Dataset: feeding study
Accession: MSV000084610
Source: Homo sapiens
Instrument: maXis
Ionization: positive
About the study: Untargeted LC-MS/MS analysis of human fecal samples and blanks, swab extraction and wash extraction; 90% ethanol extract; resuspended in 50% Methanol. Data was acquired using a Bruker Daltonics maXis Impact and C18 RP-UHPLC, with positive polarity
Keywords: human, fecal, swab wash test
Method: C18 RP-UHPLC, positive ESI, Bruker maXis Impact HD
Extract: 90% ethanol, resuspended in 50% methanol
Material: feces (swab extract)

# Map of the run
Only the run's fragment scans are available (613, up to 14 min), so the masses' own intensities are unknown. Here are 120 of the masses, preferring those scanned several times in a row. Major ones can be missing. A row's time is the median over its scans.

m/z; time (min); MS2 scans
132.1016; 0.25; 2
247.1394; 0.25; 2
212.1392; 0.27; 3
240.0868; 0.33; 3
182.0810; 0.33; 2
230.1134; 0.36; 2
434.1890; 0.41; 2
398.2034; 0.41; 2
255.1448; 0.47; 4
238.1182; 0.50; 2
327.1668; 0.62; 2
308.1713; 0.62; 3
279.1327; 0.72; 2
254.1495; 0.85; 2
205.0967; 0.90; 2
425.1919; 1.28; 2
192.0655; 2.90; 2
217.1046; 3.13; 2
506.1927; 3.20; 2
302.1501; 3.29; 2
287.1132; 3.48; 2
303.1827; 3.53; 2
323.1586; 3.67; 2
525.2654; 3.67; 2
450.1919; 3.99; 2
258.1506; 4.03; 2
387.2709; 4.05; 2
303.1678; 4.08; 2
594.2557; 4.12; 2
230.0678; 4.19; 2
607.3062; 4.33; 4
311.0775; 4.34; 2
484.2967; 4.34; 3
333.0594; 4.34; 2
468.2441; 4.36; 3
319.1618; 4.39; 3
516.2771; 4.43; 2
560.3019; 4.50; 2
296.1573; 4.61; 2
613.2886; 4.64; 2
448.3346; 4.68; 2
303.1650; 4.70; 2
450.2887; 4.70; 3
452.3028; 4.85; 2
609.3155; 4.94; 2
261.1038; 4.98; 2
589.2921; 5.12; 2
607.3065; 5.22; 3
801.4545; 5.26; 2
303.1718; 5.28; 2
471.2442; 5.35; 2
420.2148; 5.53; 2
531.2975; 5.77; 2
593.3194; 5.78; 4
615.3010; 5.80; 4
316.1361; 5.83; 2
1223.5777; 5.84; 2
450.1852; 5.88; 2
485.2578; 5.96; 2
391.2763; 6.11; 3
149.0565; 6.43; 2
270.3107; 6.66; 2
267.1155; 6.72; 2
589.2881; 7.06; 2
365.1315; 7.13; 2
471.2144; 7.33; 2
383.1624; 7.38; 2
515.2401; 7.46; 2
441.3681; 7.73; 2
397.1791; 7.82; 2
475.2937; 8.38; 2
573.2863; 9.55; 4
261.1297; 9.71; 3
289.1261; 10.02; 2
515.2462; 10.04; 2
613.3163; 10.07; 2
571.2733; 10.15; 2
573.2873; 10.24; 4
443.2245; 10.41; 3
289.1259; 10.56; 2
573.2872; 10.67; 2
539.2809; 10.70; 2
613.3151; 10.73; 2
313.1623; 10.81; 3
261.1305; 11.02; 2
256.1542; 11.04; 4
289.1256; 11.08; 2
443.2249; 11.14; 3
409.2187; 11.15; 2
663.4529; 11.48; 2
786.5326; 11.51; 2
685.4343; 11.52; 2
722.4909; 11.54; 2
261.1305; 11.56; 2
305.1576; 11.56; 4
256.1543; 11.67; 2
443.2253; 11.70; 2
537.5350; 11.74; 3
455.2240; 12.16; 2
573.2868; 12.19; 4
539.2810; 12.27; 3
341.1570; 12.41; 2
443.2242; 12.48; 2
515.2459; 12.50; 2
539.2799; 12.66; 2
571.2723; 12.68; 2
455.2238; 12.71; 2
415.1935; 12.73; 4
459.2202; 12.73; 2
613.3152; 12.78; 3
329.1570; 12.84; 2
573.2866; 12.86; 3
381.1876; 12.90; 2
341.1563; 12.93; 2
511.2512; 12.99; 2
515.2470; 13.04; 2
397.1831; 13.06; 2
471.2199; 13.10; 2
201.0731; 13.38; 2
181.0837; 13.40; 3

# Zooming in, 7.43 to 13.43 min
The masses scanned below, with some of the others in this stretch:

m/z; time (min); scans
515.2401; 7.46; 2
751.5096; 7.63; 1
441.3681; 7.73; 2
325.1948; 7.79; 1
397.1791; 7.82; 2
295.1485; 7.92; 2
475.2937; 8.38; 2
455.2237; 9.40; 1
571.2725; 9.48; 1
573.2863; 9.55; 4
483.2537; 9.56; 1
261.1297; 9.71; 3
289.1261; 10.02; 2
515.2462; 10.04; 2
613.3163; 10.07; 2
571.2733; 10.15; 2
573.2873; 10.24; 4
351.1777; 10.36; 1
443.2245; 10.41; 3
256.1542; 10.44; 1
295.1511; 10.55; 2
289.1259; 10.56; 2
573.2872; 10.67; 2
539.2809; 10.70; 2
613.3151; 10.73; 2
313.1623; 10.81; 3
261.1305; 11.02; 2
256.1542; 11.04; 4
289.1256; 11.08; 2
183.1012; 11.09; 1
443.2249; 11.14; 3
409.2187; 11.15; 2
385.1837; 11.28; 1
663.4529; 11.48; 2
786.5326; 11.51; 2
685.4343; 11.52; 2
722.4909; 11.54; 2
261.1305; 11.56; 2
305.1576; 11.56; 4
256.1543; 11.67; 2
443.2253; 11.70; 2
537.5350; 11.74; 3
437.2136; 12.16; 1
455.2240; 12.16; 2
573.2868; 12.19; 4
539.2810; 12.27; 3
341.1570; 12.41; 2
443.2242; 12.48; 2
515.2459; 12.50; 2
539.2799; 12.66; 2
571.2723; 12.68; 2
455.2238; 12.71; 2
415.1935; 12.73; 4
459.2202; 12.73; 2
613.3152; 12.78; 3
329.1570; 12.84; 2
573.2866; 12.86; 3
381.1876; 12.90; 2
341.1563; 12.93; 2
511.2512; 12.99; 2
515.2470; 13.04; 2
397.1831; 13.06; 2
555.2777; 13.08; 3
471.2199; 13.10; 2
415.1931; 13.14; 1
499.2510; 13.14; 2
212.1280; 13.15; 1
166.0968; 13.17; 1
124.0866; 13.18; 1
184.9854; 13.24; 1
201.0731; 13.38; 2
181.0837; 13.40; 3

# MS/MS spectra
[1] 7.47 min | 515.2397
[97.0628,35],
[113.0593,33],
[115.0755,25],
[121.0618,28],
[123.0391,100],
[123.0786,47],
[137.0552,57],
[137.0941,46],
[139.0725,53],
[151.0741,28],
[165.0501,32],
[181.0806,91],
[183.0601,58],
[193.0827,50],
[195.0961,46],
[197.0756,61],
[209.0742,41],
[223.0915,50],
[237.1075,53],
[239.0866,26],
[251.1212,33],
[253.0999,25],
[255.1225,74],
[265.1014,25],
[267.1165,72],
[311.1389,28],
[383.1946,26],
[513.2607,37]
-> Mass differences fit C5H8O4 to 383.1946.

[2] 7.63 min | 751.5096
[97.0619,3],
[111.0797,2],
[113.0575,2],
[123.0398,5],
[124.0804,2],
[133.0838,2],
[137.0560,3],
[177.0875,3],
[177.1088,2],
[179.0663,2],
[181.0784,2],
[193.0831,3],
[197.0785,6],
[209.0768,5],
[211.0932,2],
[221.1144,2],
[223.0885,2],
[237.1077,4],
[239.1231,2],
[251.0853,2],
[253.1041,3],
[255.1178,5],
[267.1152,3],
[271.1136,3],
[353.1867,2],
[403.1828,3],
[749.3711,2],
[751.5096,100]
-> Ion formula probably C37H76NaO13+. This ion alone may not settle the call. (p = 0.60).
Assigned peaks: 97.0619: C4H10NaO+; 113.0575: C4H10NaO2+; 403.1828: C15H31O12+; 751.5096: C37H76NaO13+ precursor

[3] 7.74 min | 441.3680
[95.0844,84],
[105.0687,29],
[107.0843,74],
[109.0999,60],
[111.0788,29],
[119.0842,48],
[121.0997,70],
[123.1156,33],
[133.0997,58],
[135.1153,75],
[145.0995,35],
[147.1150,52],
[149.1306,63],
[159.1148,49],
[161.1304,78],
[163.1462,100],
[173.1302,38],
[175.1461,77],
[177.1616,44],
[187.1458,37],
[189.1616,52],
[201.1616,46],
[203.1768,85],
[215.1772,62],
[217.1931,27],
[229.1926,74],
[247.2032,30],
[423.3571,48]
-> Ion formula probably C30H49O2+. This scan alone may not settle the call. Some main peaks are unassigned, so the spectrum may be mixed.

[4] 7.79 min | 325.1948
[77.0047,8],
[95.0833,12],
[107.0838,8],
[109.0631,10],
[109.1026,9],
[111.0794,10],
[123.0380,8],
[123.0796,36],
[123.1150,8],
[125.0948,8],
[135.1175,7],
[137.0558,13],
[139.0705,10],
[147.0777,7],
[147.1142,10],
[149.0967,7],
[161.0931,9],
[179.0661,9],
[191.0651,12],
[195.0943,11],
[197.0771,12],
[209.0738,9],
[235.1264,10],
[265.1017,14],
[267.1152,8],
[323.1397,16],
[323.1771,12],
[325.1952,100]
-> By mass alone: 135.1175 C10H15+, 109.1026 C8H13+.

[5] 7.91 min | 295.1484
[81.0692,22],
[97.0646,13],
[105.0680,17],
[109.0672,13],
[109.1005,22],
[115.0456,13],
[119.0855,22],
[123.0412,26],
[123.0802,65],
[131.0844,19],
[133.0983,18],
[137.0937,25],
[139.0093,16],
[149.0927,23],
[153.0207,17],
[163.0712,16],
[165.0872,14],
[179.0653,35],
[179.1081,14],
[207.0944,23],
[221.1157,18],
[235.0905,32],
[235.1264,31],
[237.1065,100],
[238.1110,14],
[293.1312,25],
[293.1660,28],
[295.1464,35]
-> Mass differences fit C2H4O2 to 235.1264, C6H10O4 to 149.0927.

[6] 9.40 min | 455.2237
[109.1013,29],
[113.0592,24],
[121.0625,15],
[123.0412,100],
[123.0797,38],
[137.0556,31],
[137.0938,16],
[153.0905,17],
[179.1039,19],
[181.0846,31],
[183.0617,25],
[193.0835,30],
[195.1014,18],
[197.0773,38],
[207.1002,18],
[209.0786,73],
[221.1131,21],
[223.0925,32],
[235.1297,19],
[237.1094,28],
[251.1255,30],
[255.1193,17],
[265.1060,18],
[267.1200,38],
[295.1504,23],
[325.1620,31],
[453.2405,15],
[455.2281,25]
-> Ion formula probably C21H36NaO9+. This scan alone may not settle the call. (p = 0.69).
Assigned peaks: 109.1013: C8H13+; 113.0592: C6H9O2+; 121.0625: C6H10NaO+; 137.0938: C7H14NaO+; 153.0905: C9H13O2+; 179.1039: C9H16NaO2+; 183.0617: C7H12NaO4+; 193.0835: C9H14NaO3+; 221.1131: C11H18NaO3+; 223.0925: C10H16NaO4+; 235.1297: C12H20NaO3+; 265.1060: C12H18NaO5+; 295.1504: C14H24NaO5+; 455.2281: C21H36NaO9+ precursor

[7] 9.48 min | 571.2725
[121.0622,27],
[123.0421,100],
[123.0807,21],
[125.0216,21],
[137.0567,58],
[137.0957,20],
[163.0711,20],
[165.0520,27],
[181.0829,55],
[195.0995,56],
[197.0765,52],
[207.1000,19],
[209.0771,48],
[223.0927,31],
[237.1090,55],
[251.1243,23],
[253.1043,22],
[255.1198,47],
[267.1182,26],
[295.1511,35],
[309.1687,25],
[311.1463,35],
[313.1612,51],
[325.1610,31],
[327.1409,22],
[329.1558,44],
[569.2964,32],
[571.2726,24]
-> Tentative formulas, best first: C26H44NaO12+ 0.12.

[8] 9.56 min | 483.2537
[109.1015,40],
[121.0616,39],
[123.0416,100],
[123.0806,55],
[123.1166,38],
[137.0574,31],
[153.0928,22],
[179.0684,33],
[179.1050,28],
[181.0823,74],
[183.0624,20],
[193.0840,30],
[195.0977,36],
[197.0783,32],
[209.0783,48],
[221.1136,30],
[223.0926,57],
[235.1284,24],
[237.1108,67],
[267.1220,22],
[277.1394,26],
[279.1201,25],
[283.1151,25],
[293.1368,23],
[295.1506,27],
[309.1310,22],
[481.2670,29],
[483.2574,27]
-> By mass alone: 109.1015 C8H13+. Tentative formulas, best first: C23H40NaO9+ 0.08.

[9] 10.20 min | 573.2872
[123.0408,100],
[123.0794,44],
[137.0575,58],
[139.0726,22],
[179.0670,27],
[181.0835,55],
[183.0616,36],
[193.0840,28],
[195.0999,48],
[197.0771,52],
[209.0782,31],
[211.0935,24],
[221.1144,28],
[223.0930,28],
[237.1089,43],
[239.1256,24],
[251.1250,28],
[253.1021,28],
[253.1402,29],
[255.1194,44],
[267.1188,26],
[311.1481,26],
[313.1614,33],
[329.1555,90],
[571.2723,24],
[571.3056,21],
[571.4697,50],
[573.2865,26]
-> Tentative formulas, best first: C26H46NaO12+ 0.12.

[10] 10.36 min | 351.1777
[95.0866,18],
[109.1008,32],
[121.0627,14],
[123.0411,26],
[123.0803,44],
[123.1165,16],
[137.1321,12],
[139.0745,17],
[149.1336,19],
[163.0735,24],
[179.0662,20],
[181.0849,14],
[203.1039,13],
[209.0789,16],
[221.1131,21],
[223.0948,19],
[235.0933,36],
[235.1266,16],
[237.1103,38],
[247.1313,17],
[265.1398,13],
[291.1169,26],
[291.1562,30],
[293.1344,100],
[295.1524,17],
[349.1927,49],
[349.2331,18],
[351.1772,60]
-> Likely formula C17H28O6 ([M+Na]+, ion C17H28NaO6+). This scan alone may not settle the call. (p = 0.74).
Assigned peaks: 95.0866: C7H11+; 109.1008: C8H13+; 121.0627: C6H10NaO+; 123.1165: C9H15+; 137.1321: C10H17+; 149.1336: C11H17+; 163.0735: C8H12NaO2+; 179.0662: C8H12NaO3+; 203.1039: C11H16NaO2+; 221.1131: C11H18NaO3+; 235.0933: C11H16NaO4+; 265.1398: C13H22NaO4+ (loss of C4H6O2); 291.1562: C15H24NaO4+ (loss of C2H4O2); 293.1344: C14H22NaO5+ (loss of C3H6O); 351.1772: C17H28NaO6+ precursor

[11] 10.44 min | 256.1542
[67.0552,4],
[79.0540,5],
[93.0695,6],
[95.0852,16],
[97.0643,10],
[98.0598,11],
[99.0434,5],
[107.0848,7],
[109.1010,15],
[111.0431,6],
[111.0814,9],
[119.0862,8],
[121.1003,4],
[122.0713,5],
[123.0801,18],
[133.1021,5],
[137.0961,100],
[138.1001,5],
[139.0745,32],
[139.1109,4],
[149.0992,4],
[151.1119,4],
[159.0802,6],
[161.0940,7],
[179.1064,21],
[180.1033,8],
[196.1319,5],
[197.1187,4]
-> Composition C13H22NO4+; not identified further. (p = 0.97).
Assigned peaks: 67.0552: C5H7+; 79.0540: C6H7+; 93.0695: C7H9+; 95.0852: C7H11+; 97.0643: C6H9O+; 98.0598: C5H8NO+; 99.0434: C5H7O2+; 107.0848: C8H11+; 109.1010: C8H13+; 111.0431: C6H7O2+; 111.0814: C7H11O+; 119.0862: C9H11+; 121.1003: C9H13+; 133.1021: C10H13+; 137.0961: C9H13O+; 139.0745: C8H11O2+; 151.1119: C10H15O+; 159.0802: C11H11O+; 179.1064: C11H15O2+ (loss of C2H7NO2); 180.1033: C10H14NO2+ (loss of C3H8O2); 196.1319: C11H18NO2+ (loss of C2H4O2)

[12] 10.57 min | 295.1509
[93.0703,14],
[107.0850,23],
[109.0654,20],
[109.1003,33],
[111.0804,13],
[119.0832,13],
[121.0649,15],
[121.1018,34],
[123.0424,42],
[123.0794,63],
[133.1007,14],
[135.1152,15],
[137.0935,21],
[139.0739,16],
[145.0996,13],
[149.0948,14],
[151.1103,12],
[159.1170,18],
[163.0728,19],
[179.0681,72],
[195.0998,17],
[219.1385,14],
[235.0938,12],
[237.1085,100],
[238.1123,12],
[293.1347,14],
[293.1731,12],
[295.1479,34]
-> Likely formula C14H24O5 ([M+Na]+, ion C14H24NaO5+). This scan alone may not settle the call. (p = 0.70).
Assigned peaks: 93.0703: C7H9+; 107.0850: C8H11+; 109.0654: C7H9O+; 111.0804: C7H11O+; 121.0649: C8H9O+; 121.1018: C9H13+; 133.1007: C10H13+; 137.0935: C7H14NaO+; 149.0948: C8H14NaO+; 159.1170: C12H15+; 163.0728: C8H12NaO2+; 179.0681: C8H12NaO3+; 219.1385: C14H19O2+; 235.0938: C11H16NaO4+ (loss of C3H8O)

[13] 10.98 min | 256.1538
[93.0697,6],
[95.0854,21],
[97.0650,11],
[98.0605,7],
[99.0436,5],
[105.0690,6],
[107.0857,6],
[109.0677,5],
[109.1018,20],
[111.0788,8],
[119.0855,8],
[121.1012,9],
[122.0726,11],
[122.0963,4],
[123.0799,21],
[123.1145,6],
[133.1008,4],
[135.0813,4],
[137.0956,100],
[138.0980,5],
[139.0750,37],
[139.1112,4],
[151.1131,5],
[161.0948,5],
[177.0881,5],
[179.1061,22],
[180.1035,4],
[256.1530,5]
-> Composition C13H22NO4+; not identified further. (p = 0.97).
Assigned peaks: 93.0697: C7H9+; 95.0854: C7H11+; 97.0650: C6H9O+; 98.0605: C5H8NO+; 99.0436: C5H7O2+; 105.0690: C8H9+; 107.0857: C8H11+; 109.1018: C8H13+; 111.0788: C7H11O+; 119.0855: C9H11+; 121.1012: C9H13+; 122.0963: C8H12N+; 133.1008: C10H13+; 135.0813: C9H11O+; 137.0956: C9H13O+; 139.0750: C8H11O2+; 139.1112: C9H15O+; 151.1131: C10H15O+; 161.0948: C11H13O+; 179.1061: C11H15O2+ (loss of C2H7NO2); 180.1035: C10H14NO2+ (loss of C3H8O2); 256.1530: C13H22NO4+ precursor

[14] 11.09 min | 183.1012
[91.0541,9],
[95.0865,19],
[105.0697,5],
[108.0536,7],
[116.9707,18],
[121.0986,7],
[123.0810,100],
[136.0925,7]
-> Composition C10H15O3+; not identified further. (p = 0.99).
Assigned peaks: 91.0541: C7H7+ (loss of C3H8O3); 95.0865: C7H11+ (loss of C3H4O3); 105.0697: C8H9+ (loss of C2H6O3)

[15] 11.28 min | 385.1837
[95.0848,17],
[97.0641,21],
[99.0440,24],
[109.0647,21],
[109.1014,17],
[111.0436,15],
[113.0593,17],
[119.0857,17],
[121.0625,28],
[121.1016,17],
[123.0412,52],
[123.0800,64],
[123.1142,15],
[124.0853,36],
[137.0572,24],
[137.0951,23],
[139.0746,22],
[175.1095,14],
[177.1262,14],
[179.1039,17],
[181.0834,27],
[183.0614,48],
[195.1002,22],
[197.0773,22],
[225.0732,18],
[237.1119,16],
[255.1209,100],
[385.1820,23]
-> By mass alone: 121.1016 C9H13+. Tentative formulas, best first: C17H30NaO8+ 0.14. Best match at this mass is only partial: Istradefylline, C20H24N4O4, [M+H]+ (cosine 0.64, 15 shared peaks).

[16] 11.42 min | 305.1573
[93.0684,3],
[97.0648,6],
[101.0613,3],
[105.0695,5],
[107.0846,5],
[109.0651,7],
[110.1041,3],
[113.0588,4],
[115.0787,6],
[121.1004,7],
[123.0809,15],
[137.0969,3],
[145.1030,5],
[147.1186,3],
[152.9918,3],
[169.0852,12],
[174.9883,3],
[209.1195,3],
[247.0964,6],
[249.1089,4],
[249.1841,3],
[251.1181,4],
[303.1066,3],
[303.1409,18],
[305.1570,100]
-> By mass alone: 101.0613 C5H9O2+. Tentative formulas, best first: C12H26NaO7+ 0.09.

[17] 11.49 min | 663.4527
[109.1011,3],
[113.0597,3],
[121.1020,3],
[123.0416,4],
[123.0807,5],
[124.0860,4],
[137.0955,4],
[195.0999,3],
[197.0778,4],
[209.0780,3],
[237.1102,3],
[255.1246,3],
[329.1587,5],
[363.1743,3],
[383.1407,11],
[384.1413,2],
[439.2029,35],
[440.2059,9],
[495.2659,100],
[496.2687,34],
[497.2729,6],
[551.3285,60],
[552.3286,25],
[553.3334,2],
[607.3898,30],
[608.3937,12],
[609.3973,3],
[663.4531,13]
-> [M+H]+, C42H63O4P, CC(C)(C)c1ccc(OP(=O)(Oc2ccc(C(C)(C)C)cc2C(C)(C)C)Oc2ccc(C(C)(C)C)cc2C(C)(C)C)c(C(C)(C)C)c1, Tris(2,4-di-tert-butylphenyl)phosphate [level 2]. Compound class: Organic acids and derivatives / Organic phosphoric acids and derivatives.
Assigned peaks: 383.1407: C22H24O4P+; 439.2029: C26H32O4P+; 495.2659: C30H40O4P+; 551.3285: C34H48O4P+; 607.3898: C38H56O4P+ (loss of C4H8); 663.4531: C42H64O4P+ precursor

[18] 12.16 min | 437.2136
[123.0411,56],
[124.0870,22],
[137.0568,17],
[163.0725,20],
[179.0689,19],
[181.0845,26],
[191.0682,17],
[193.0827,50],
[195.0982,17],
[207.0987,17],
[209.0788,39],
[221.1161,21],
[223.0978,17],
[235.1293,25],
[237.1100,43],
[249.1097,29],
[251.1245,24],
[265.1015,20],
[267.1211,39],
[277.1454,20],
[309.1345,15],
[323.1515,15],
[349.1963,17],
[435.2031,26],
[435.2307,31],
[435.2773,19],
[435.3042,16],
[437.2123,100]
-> Composition C21H34NaO8+; not identified further. This ion alone may not settle the call. (p = 0.93).
Assigned peaks: 163.0725: C8H12NaO2+; 191.0682: C9H12NaO3+; 193.0827: C9H14NaO3+; 207.0987: C10H16NaO3+; 223.0978: C12H15O4+; 235.1293: C12H20NaO3+; 251.1245: C12H20NaO4+; 277.1454: C16H21O4+; 309.1345: C16H21O6+; 323.1515: C17H23O6+; 349.1963: C18H30NaO5+ (loss of C3H4O3); 437.2123: C21H34NaO8+ precursor

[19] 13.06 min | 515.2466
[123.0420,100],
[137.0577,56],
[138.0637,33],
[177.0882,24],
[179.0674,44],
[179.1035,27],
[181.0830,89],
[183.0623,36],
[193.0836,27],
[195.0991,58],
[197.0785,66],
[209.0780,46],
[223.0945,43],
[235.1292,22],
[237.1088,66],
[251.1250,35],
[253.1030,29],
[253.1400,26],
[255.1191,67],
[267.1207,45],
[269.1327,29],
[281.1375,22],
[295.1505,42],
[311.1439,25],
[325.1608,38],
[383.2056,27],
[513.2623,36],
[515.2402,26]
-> Ion formula probably C21H35N6O9+. The call may need more than this one scan. (p = 0.65)

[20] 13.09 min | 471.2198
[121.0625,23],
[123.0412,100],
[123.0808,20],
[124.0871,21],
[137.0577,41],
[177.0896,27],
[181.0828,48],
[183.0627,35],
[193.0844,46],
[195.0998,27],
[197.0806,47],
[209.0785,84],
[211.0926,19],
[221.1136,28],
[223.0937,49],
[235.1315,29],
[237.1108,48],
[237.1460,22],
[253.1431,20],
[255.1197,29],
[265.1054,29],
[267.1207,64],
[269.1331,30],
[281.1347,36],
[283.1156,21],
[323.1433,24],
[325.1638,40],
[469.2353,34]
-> Mass differences fit C6H10O4 to 325.1638. Tentative formulas, best first: C21H36NaO10+ 0.12.

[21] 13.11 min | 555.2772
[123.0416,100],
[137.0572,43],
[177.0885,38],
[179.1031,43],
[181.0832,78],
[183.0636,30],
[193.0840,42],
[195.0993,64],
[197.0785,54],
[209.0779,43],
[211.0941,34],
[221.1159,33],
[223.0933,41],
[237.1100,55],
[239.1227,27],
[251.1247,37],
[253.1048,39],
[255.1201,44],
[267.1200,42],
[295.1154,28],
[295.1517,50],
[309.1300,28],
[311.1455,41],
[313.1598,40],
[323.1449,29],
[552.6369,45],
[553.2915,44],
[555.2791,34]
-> Tentative formulas, best first: C26H44NaO11+ 0.08.

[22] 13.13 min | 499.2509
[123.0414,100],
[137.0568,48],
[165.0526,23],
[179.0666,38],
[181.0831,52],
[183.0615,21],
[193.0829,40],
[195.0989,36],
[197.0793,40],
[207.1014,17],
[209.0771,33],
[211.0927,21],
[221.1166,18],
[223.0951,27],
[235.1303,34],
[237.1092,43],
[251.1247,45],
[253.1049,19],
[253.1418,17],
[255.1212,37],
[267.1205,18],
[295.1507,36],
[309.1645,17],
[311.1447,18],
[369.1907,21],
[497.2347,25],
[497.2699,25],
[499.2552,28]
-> Ion formula probably C23H40NaO10+. This scan alone may not settle the call. (p = 0.70).
Assigned peaks: 165.0526: C7H10NaO3+; 179.0666: C8H12NaO3+; 183.0615: C7H12NaO4+; 193.0829: C9H14NaO3+; 211.0927: C9H16NaO4+; 235.1303: C12H20NaO3+; 251.1247: C12H20NaO4+; 295.1507: C14H24NaO5+; 309.1645: C15H26NaO5+; 311.1447: C14H24NaO6+; 499.2552: C23H40NaO10+ precursor

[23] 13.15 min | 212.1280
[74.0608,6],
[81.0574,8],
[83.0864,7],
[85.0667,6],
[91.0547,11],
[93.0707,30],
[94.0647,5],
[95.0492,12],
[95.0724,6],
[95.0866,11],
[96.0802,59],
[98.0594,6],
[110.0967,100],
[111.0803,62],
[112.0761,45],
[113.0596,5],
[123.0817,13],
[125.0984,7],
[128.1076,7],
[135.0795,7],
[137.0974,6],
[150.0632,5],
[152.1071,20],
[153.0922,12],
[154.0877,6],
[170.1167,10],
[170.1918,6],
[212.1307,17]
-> Composition C11H18NO3+; not identified further. (p = 0.99).
Assigned peaks: 74.0608: C3H8NO+; 83.0864: C6H11+; 91.0547: C7H7+; 93.0707: C7H9+; 94.0647: C6H8N+; 95.0492: C6H7O+; 95.0866: C7H11+; 96.0802: C6H10N+; 98.0594: C5H8NO+; 110.0967: C7H12N+; 111.0803: C7H11O+; 112.0761: C6H10NO+; 113.0596: C6H9O2+ (loss of C5H9NO); 128.1076: C7H14NO+ (loss of C4H4O2); 135.0795: C9H11O+ (loss of C2H7NO2); 137.0974: C9H13O+ (loss of C2H5NO2); 152.1071: C9H14NO+ (loss of C2H4O2); 153.0922: C9H13O2+ (loss of C2H5NO); 154.0877: C8H12NO2+ (loss of C3H6O); 170.1167: C9H16NO2+ (loss of C2H2O)

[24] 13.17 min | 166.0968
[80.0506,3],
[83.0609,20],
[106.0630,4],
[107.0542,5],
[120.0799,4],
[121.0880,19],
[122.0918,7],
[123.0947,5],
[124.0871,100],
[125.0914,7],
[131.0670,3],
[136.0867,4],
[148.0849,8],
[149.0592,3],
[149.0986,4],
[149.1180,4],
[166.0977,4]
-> Likely formula C8H11N3O ([M+H]+, ion C8H12N3O+). (p = 0.93).
Assigned peaks: 83.0609: C4H7N2+ (loss of C4H5NO); 124.0871: C6H10N3+ (loss of C2H2O); 166.0977: C8H12N3O+ precursor

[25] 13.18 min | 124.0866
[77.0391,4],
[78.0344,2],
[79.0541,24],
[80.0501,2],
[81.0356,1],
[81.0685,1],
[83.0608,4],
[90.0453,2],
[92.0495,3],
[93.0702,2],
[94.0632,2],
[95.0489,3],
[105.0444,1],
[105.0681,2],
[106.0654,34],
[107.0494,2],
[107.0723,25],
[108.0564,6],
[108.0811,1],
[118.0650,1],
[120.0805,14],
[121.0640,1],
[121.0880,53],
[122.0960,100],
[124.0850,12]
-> Ion formula probably C6H10N3+. This scan alone may not settle the call. Some main peaks are unassigned, so the spectrum may be mixed.

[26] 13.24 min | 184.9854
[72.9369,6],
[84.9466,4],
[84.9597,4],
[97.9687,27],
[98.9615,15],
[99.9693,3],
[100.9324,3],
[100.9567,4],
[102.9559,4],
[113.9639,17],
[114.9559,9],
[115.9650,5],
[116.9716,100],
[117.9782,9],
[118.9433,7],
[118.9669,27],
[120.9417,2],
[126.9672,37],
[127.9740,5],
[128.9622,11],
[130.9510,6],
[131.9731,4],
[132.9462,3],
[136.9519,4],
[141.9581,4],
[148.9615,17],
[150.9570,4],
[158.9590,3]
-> Reads as inorganic or metal-containing ion. (p = 0.80)

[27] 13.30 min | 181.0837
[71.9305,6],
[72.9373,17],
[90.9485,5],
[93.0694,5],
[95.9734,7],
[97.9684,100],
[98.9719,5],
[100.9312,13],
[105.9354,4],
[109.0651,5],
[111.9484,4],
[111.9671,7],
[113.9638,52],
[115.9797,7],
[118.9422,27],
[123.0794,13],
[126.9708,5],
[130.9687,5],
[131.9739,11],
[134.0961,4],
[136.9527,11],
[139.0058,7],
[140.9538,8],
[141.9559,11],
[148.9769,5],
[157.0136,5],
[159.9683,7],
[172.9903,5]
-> Reads as inorganic or metal-containing ion. (p = 0.80)

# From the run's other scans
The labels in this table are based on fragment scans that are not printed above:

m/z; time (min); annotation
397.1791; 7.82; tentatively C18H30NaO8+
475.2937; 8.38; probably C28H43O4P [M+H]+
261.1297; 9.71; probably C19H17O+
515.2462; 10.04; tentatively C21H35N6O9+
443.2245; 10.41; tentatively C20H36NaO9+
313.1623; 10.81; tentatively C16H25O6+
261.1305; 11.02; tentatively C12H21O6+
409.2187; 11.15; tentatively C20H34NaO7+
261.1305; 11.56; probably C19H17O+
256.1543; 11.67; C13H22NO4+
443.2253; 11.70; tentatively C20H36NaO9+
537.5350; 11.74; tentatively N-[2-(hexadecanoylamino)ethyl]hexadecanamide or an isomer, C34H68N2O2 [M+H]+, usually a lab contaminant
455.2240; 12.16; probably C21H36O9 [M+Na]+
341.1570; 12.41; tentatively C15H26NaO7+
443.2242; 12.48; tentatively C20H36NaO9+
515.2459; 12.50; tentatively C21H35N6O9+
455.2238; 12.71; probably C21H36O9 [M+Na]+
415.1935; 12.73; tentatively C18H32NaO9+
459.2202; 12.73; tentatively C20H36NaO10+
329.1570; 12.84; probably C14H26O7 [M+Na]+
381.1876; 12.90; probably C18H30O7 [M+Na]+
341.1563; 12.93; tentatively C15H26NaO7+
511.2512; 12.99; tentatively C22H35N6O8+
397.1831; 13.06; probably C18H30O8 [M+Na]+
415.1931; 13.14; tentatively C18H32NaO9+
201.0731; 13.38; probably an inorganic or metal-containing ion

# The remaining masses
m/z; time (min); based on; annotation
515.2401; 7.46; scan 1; unlabelled
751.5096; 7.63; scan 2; tentatively C37H76NaO13+
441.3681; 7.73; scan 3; tentatively C30H49O2+ (the spectrum may be mixed)
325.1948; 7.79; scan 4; unlabelled
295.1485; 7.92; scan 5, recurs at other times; unlabelled (perhaps background, or a peak's tail)
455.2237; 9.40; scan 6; tentatively C21H36NaO9+
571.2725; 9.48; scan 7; unlabelled
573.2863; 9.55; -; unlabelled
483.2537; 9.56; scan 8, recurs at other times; unlabelled (perhaps background, or a peak's tail)
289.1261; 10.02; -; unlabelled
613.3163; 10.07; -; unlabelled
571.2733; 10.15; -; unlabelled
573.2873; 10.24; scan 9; unlabelled
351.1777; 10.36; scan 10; probably C17H28O6 [M+Na]+
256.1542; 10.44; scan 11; C13H22NO4+
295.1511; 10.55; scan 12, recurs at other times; probably C14H24O5 [M+Na]+ (perhaps background, or a peak's tail)
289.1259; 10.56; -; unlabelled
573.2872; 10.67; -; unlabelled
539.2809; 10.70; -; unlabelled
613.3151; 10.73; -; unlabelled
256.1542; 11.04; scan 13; C13H22NO4+
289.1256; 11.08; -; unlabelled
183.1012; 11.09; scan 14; C10H15O3+
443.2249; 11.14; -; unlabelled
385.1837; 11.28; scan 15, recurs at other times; unlabelled (perhaps background, or a peak's tail)
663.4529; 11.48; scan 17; putatively Tris(2,4-di-tert-butylphenyl)phosphate, C42H63O4P [M+H]+, usually a lab contaminant
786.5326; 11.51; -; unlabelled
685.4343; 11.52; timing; probably [M+Na]+ of the molecule that gives 663.4529 (putatively Tris(2,4-di-tert-butylphenyl)phosphate), usually a lab contaminant
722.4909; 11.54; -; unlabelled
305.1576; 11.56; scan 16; unlabelled
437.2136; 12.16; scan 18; probably C21H34NaO8+
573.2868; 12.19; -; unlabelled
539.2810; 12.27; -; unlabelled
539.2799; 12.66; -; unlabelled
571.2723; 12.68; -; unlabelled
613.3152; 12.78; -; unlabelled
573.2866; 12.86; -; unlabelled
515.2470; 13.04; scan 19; tentatively C21H35N6O9+
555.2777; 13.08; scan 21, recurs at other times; unlabelled (perhaps background, or a peak's tail)
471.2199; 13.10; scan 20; unlabelled
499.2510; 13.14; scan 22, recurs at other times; tentatively C23H40NaO10+ (perhaps background, or a peak's tail)
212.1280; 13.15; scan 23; C11H18NO3+
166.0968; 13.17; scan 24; probably C8H11N3O [M+H]+
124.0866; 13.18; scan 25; tentatively C6H10N3+ (the spectrum may be mixed)
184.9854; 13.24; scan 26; probably an inorganic or metal-containing ion
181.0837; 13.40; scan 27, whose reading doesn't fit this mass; unlabelled

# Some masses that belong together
- At 11.48 min, 2 masses probably come from one molecule, putatively Tris(2,4-di-tert-butylphenyl)phosphate (C42H63O4P), usually a lab contaminant: 663.4529 [M+H]+ and 685.4343 [M+Na]+.